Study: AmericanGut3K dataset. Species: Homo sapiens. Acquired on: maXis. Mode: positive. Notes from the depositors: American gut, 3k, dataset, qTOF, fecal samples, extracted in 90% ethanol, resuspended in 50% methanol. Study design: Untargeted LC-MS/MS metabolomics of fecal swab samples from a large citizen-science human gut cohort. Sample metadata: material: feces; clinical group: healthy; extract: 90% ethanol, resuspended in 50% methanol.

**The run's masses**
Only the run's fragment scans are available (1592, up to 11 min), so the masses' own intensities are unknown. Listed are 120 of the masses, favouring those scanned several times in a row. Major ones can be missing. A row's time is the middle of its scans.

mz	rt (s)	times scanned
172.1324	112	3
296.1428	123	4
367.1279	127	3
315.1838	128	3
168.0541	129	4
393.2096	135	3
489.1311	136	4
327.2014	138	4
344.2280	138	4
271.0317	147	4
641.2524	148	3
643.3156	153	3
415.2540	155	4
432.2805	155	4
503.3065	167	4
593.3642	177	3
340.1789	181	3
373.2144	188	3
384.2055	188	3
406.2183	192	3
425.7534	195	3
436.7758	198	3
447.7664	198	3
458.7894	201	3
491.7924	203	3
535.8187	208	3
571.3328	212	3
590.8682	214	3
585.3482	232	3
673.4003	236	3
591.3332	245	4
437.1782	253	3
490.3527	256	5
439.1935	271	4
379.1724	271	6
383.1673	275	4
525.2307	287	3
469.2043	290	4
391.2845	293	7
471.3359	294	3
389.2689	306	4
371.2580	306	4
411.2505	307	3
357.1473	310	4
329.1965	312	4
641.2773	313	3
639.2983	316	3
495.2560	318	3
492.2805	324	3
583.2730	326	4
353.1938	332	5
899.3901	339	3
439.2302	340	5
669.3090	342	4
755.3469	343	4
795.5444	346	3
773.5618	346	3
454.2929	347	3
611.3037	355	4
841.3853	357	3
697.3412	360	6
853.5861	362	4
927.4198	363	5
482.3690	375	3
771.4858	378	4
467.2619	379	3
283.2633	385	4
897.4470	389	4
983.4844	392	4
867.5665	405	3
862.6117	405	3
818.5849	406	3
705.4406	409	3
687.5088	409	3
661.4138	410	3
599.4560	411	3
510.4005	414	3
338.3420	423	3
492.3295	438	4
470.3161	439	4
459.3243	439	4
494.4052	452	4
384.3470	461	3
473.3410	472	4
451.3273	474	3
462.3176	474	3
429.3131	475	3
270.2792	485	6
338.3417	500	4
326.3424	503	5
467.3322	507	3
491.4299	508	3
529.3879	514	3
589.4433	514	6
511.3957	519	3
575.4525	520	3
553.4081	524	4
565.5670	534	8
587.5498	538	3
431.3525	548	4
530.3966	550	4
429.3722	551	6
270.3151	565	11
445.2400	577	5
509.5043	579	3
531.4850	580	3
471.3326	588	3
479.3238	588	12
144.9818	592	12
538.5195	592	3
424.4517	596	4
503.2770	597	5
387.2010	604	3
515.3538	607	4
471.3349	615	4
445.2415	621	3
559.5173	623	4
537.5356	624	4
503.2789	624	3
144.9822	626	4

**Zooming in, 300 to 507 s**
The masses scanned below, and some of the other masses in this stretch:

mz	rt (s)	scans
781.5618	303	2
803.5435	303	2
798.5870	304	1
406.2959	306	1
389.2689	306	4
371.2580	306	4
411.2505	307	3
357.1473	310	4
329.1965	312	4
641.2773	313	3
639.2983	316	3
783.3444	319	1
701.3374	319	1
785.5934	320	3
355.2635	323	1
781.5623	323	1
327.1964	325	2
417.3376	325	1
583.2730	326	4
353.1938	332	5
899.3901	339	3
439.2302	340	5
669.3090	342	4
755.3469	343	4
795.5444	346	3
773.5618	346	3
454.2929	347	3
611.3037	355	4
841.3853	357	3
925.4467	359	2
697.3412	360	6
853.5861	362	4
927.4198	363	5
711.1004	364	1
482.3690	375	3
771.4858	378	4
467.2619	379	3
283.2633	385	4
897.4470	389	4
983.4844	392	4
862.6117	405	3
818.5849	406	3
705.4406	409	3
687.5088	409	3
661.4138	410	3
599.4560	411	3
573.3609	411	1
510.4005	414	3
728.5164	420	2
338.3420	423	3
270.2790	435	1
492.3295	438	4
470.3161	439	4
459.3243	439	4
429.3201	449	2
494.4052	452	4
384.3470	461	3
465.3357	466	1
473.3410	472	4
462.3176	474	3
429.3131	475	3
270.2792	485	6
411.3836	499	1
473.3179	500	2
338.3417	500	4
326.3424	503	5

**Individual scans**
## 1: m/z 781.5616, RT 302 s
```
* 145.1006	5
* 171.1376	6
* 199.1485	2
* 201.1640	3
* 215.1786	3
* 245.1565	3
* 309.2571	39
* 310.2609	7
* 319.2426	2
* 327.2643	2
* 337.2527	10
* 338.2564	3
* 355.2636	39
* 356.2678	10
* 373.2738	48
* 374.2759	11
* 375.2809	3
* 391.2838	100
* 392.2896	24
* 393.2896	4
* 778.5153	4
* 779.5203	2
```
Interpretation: Composition C48H77O8+; not identified further. Confidence 1.00.
Peaks: m/z 145.1006 C11H13+; m/z 171.1376 C10H19O2+; m/z 309.2571 C23H33+; m/z 337.2527 C24H33O+; m/z 355.2636 C24H35O2+; m/z 373.2738 C24H37O3+; m/z 391.2838 C24H39O4+

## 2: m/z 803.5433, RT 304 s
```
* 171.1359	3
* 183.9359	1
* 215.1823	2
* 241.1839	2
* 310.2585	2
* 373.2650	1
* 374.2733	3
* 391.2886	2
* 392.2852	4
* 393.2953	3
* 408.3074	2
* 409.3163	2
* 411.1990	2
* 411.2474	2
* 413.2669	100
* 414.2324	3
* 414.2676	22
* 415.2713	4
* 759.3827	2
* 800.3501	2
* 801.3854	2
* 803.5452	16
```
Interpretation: Composition C48H76NaO8+; not identified further. A better scan would help confirm this. Confidence 0.98.

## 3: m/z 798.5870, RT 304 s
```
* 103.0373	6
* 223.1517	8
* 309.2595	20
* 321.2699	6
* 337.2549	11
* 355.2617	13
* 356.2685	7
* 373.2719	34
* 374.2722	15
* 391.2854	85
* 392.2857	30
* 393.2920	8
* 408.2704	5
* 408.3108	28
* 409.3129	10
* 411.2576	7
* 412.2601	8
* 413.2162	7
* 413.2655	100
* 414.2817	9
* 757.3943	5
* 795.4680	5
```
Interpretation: Composition C48H80NO8+; not identified further. This ion alone may not settle the call. Confidence 0.92.
Peaks: m/z 355.2617 C24H35O2+; m/z 373.2719 C24H37O3+; m/z 391.2854 C24H39O4+; m/z 408.3108 C24H42NO4+; m/z 413.2162 C21H33O8+; m/z 413.2655 C26H37O4+; m/z 414.2817 C22H40NO6+

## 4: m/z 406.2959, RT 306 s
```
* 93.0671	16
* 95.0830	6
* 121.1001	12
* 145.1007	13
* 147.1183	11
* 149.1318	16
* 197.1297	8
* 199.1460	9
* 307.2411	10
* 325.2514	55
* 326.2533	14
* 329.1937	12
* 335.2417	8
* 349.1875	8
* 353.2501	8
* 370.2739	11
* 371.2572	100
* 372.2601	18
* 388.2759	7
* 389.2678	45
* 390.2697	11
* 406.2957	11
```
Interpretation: Likely formula C24H36O4 ([M+NH4]+, ion C24H40NO4+). Confidence 0.94.
Peaks: m/z 121.1001 C9H13+; m/z 145.1007 C11H13+; m/z 149.1318 C11H17+; m/z 307.2411 C23H31+; m/z 325.2514 C23H33O+; m/z 370.2739 C24H36NO2+ (2 H2O lost); m/z 371.2572 C24H35O3+ (H2O + NH3 lost); m/z 389.2678 C24H37O4+ (NH3 lost); m/z 406.2957 C24H40NO4+ (precursor)
Possible structures for C24H36O4 [M+NH4]+ (probability): 3,12-Diketocholanic acid, CC(CCC(=O)O)C1CCC2C3CCC4CC(=O)CCC4(C)C3CC(=O)C12C 0.40; 3,7-Diketocholanic acid, CC(CCC(=O)O)C1CCC2C3C(=O)CC4CC(=O)CCC4(C)C3CCC12C 0.03; other 0.57

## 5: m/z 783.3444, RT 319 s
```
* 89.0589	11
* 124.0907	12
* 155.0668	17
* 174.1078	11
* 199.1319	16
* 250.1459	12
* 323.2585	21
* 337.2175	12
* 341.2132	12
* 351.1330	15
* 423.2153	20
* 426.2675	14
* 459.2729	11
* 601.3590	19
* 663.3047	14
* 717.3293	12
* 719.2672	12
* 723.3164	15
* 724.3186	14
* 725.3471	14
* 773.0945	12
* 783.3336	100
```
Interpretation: Tentative composition C36H56NaO17+. A better scan would help confirm this.

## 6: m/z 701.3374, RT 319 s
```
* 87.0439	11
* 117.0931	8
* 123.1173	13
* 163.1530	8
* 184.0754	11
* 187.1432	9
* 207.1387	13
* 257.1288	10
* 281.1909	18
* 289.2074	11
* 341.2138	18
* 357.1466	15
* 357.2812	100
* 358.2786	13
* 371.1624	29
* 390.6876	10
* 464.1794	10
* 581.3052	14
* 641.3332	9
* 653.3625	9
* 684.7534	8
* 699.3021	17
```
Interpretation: Tentative composition C34H53O15+. This ion alone may not settle the call.

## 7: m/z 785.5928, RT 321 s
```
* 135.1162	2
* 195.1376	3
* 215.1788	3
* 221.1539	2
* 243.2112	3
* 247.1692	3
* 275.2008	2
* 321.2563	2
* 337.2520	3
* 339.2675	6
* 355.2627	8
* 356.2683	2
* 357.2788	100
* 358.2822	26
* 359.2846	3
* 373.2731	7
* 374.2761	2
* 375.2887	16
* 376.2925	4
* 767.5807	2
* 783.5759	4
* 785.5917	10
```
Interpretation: Composition C48H81O8+; not identified further. Confidence 1.00. Likely class: Steroids and steroid derivatives.
Peaks: m/z 339.2675 C24H35O+; m/z 355.2627 C24H35O2+; m/z 357.2788 C24H37O2+; m/z 373.2731 C24H37O3+; m/z 375.2887 C24H39O3+; m/z 785.5917 C48H81O8+ (precursor)

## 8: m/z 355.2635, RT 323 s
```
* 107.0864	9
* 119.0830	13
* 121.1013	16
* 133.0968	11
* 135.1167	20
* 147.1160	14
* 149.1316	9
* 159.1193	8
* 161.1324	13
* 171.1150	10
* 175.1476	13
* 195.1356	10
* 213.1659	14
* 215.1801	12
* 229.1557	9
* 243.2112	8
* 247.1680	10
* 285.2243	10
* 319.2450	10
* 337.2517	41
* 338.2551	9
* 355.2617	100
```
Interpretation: Composition C24H35O2+; not identified further. Possibly formed in the source. Confidence 1.00.
Peaks: m/z 121.1013 C9H13+; m/z 135.1167 C10H15+; m/z 147.1160 C11H15+; m/z 149.1316 C11H17+; m/z 161.1324 C12H17+; m/z 175.1476 C13H19+; m/z 215.1801 C16H23+; m/z 243.2112 C18H27+; m/z 247.1680 C16H23O2+; m/z 337.2517 C24H33O+ (H2O lost); m/z 355.2617 C24H35O2+ (precursor)

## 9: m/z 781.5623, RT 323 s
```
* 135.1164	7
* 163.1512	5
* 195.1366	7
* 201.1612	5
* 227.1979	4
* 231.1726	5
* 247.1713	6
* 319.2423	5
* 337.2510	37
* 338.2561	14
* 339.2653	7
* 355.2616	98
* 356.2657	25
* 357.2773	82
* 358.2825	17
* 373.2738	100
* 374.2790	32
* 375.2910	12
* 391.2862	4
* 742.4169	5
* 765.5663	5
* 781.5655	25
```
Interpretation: Composition C48H77O8+; not identified further. Confidence 0.98.
Peaks: m/z 135.1164 C10H15+; m/z 195.1366 C12H19O2+; m/z 231.1726 C16H23O+; m/z 319.2423 C24H31+; m/z 337.2510 C24H33O+; m/z 355.2616 C24H35O2+; m/z 357.2773 C24H37O2+; m/z 373.2738 C24H37O3+; m/z 375.2910 C24H39O3+; m/z 781.5655 C48H77O8+ (precursor)

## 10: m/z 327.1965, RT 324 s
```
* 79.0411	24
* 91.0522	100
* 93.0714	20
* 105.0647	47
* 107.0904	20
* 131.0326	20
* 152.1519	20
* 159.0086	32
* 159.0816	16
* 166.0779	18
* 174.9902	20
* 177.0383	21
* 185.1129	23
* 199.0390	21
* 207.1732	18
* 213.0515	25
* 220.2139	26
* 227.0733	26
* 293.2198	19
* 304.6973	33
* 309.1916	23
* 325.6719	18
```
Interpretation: Composition C21H27O3+; not identified further. A better scan would help confirm this. Much of the strong signal is not assigned to this ion.

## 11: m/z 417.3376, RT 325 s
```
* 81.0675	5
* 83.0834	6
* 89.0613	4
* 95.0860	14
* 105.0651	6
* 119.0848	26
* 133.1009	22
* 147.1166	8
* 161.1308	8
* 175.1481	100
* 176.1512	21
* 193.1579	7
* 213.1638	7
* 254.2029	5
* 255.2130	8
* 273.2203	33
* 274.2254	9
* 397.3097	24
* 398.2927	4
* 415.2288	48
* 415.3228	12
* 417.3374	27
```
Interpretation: Likely formula C27H44O3 ([M+H]+, ion C27H45O3+). Confidence 0.77.
Peaks: m/z 95.0860 C7H11+; m/z 119.0848 C9H11+; m/z 133.1009 C10H13+; m/z 147.1166 C11H15+; m/z 175.1481 C13H19+; m/z 193.1579 C13H21O+; m/z 213.1638 C16H21+; m/z 273.2203 C19H29O+; m/z 417.3374 C27H45O3+ (precursor)
Possible structures for C27H44O3 [M+H]+ (probability): CC1CCC2(OC1)OC1CC3C4CCC5CCC(O)CC5(C)C4CCC3(C)C1C2C 0.10; Tigogenin, CC1CCC2(OC1)OC1CC3C4CCC5CC(O)CCC5(C)C4CCC3(C)C1C2C 0.07; other 0.83

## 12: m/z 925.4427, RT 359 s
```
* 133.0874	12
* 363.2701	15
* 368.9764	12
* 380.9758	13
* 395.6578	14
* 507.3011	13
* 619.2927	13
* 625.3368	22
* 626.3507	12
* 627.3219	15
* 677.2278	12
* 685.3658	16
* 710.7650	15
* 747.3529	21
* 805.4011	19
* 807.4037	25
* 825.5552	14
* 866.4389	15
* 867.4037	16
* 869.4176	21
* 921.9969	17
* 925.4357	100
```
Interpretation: Tentative composition C44H70NaO19+. A better scan would help confirm this. Confidence 0.71.
Peaks: m/z 685.3658 C31H57O16+; m/z 747.3529 C37H56NaO14+; m/z 807.4037 C38H63O18+; m/z 925.4357 C44H70NaO19+ (precursor)

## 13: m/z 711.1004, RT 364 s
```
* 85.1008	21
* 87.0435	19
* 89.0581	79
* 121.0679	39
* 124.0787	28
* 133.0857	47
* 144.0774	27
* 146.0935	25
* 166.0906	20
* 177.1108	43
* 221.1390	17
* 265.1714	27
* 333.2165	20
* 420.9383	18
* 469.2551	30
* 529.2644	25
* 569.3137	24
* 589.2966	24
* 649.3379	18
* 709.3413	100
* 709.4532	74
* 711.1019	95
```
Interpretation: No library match. Formula: undetermined. Low-mass fragments fit 87.0435 C4H7O2+, 85.1008 C6H13+.

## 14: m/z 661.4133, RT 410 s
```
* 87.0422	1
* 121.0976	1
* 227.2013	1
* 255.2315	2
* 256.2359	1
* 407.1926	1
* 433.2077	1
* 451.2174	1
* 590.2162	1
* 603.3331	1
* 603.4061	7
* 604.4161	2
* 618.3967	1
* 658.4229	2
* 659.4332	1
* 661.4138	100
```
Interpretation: Likely formula C32H62O12 ([M+Na]+, ion C32H62NaO12+). Confidence 0.94. Likely class: Carboxylic acids and derivatives.
Peaks: m/z 227.2013 C14H27O2+; m/z 255.2315 C16H31O2+; m/z 407.1926 C18H31O10+; m/z 451.2174 C20H35O11+; m/z 603.3331 C28H52NaO12+ (C4H10 lost); m/z 661.4138 C32H62NaO12+ (precursor)
Possible structures for C32H62O12 [M+Na]+ (probability): CCCCCCCCCCCCCC(=O)OCCOCCOCCOCCOCCOCCOCCOCCOCC(=O)O (in silico) 0.23; other 0.77

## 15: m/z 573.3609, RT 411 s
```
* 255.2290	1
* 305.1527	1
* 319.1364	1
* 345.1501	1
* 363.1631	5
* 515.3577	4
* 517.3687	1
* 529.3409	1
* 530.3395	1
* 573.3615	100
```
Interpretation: Likely formula C28H54O10 ([M+Na]+, ion C28H54NaO10+). Confidence 0.96.
Peaks: m/z 345.1501 C14H26NaO8+; m/z 517.3687 C26H54NaO8+ (C2O2 lost); m/z 573.3615 C28H54NaO10+ (precursor)
Possible structures for C28H54O10 [M+Na]+ (probability): CCCCCCCCCCCCCC(=O)OCCOCCOCCOCCOCCOCCOCC(=O)O (in silico) 0.21; other 0.79

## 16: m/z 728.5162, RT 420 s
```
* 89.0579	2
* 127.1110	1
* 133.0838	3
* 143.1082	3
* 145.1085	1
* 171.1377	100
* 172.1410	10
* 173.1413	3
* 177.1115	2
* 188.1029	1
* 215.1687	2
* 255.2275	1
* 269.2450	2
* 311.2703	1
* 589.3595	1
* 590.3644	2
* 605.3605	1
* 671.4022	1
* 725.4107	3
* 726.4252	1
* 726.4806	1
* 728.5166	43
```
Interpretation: Likely formula C36H70O13 ([M+NH4]+, ion C36H74NO13+). This ion alone may not settle the call. Confidence 0.81.
Peaks: m/z 171.1377 C10H19O2+; m/z 728.5166 C36H74NO13+ (precursor)

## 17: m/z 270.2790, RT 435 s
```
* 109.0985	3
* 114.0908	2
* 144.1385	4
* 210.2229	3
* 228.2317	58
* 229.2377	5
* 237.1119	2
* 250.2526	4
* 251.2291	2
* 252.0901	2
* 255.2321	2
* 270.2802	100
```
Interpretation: Likely formula C17H35NO ([M+H]+, ion C17H36NO+). Confidence 0.95. Likely class: Fatty Acyls.
Peaks: m/z 144.1385 C8H18NO+; m/z 228.2317 C14H30NO+ (C3H6 lost); m/z 270.2802 C17H36NO+ (precursor)

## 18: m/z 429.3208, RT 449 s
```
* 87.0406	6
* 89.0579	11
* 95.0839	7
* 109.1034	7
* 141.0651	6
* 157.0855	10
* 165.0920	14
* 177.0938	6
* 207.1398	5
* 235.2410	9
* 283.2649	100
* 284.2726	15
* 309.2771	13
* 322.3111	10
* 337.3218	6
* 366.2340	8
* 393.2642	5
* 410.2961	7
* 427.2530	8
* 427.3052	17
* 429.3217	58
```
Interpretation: Tentative composition C24H45O6+. A better scan would help confirm this.

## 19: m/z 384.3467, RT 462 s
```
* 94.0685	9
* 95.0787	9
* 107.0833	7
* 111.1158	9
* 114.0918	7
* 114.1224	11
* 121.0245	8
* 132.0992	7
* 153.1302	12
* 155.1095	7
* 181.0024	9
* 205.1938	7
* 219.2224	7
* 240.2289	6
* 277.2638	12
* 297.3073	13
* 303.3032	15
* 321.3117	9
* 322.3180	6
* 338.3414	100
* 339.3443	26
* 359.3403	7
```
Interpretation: Composition C23H46NO3+; not identified further. Confidence 0.99.
Peaks: m/z 111.1158 C8H15+; m/z 114.0918 C6H12NO+; m/z 205.1938 C15H25+; m/z 303.3032 C22H39+; m/z 338.3414 C22H44NO+ (CH2O2 lost)

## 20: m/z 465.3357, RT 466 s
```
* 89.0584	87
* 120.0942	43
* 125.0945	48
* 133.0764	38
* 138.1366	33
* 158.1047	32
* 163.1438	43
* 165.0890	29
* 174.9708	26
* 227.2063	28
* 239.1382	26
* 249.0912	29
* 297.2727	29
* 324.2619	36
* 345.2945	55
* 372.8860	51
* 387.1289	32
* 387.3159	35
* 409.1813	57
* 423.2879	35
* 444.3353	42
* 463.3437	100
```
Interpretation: Tentative composition C29H46NaO3+. This ion alone may not settle the call. Much of the strong signal is not assigned to this ion.

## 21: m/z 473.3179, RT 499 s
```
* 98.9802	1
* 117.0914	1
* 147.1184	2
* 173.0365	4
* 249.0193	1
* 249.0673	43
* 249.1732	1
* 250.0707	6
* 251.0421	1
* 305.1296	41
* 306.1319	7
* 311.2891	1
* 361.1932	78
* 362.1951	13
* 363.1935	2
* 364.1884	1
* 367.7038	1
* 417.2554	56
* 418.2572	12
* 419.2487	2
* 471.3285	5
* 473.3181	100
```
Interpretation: Likely formula C29H45O3P ([M+H]+, ion C29H46O3P+). Confidence 0.94.
Peaks: m/z 173.0365 C7H10O3P+; m/z 249.0673 C13H14O3P+; m/z 305.1296 C17H22O3P+; m/z 361.1932 C21H30O3P+; m/z 417.2554 C25H38O3P+ (C4H8 lost); m/z 473.3181 C29H46O3P+ (precursor)
Possible structures for C29H45O3P [M+H]+ (probability): CC(C)(C)c1ccc(OP(C)(=O)Oc2ccc(C(C)(C)C)cc2C(C)(C)C)c(C(C)(C)C)c1 0.25; bis(2,4-ditert-butylphenyl) methyl phosphite, COP(Oc1ccc(C(C)(C)C)cc1C(C)(C)C)Oc1ccc(C(C)(C)C)cc1C(C)(C)C 0.14; Cc1cc(C(C)(C)C)c(OP(O)Oc2ccc(C(C)(C)C)cc2C(C)(C)C)c(C(C)(C)C)c1 0.11; other 0.50

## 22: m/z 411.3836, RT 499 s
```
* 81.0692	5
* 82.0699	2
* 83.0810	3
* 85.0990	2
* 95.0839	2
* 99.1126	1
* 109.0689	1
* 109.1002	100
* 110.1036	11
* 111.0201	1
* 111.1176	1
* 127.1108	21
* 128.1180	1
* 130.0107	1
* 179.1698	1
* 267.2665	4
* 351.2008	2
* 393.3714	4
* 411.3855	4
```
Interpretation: Composition C26H51O3+; not identified further. Confidence 1.00.
Peaks: m/z 81.0692 C6H9+; m/z 109.1002 C8H13+; m/z 127.1108 C8H15O+; m/z 267.2665 C18H35O+; m/z 393.3714 C26H49O2+ (H2O lost); m/z 411.3855 C26H51O3+ (precursor)

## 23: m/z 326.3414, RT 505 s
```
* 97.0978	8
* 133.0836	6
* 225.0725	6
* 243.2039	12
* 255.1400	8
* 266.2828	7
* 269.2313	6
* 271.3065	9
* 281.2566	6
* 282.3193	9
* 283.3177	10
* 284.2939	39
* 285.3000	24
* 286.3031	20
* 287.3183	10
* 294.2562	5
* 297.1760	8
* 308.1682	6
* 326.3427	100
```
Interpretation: Tentative composition C21H44NO+.

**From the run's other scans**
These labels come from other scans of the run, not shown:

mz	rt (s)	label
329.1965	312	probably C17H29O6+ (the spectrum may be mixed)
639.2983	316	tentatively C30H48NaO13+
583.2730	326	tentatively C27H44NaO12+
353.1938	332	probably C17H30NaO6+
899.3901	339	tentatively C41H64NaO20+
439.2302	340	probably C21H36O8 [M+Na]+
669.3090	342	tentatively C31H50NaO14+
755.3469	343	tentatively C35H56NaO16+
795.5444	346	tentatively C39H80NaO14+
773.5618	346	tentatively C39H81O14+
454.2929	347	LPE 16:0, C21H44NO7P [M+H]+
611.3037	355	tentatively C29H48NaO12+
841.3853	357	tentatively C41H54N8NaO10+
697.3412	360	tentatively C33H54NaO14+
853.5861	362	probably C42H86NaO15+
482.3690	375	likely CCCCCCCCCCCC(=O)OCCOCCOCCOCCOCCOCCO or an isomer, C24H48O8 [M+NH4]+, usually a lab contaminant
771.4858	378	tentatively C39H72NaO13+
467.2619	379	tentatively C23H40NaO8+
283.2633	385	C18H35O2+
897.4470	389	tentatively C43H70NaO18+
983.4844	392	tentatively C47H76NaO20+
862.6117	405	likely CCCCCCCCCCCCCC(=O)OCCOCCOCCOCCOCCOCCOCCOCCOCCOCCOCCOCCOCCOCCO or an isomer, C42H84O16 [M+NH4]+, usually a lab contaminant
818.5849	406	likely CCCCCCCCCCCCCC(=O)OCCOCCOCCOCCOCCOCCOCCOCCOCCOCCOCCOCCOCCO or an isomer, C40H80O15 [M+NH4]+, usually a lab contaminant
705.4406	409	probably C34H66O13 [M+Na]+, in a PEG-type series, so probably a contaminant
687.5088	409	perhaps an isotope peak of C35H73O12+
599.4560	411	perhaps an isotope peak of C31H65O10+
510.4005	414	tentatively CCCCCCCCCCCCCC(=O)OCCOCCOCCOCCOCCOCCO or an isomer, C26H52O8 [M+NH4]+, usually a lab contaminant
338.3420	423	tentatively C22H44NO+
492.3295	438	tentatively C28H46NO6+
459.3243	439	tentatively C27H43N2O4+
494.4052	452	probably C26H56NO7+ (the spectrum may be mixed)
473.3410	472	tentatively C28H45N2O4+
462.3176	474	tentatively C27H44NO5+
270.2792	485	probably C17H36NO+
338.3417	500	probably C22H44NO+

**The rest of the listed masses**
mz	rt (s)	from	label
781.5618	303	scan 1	C48H77O8+
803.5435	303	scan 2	probably C48H76NaO8+
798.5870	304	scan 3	probably C48H80NO8+
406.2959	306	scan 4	probably C24H36O4 [M+NH4]+
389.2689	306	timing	probably [M+H]+ of the molecule that gives 406.2959 (C24H36O4)
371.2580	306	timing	probably [M+H-H2O]+ of the molecule that gives 406.2959 (C24H36O4)
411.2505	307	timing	probably [M+Na]+ of the molecule that gives 406.2959 (C24H36O4)
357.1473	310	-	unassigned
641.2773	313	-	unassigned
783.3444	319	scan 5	tentatively C36H56NaO17+
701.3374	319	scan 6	tentatively C34H53O15+
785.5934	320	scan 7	C48H81O8+
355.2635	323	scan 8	C24H35O2+
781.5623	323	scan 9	C48H77O8+
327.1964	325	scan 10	probably C21H27O3+ (the spectrum may be mixed)
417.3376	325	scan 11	probably C27H44O3 [M+H]+
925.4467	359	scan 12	tentatively C44H70NaO19+
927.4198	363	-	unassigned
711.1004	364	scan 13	unassigned
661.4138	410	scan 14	probably C32H62O12 [M+Na]+, in a PEG-type series, so probably a contaminant
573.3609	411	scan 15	probably C28H54O10 [M+Na]+, in a PEG-type series, so probably a contaminant
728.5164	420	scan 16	probably C36H70O13 [M+NH4]+
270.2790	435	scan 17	probably C17H35NO [M+H]+
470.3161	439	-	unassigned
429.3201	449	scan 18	tentatively C24H45O6+
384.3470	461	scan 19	C23H46NO3+
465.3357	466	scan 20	tentatively C29H46NaO3+ (the spectrum may be mixed)
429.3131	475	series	probably an ethoxylated polymer, one of a series with steps of C2H4O
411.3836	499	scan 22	C26H51O3+
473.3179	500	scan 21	probably C29H45O3P [M+H]+
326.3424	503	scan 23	tentatively C21H44NO+

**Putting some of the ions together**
- At 306 s, 4 masses probably come from one molecule, C24H36O4: 406.2959 [M+NH4]+, 389.2689 [M+H]+, 411.2505 [M+Na]+ and 371.2580 [M+H-H2O]+.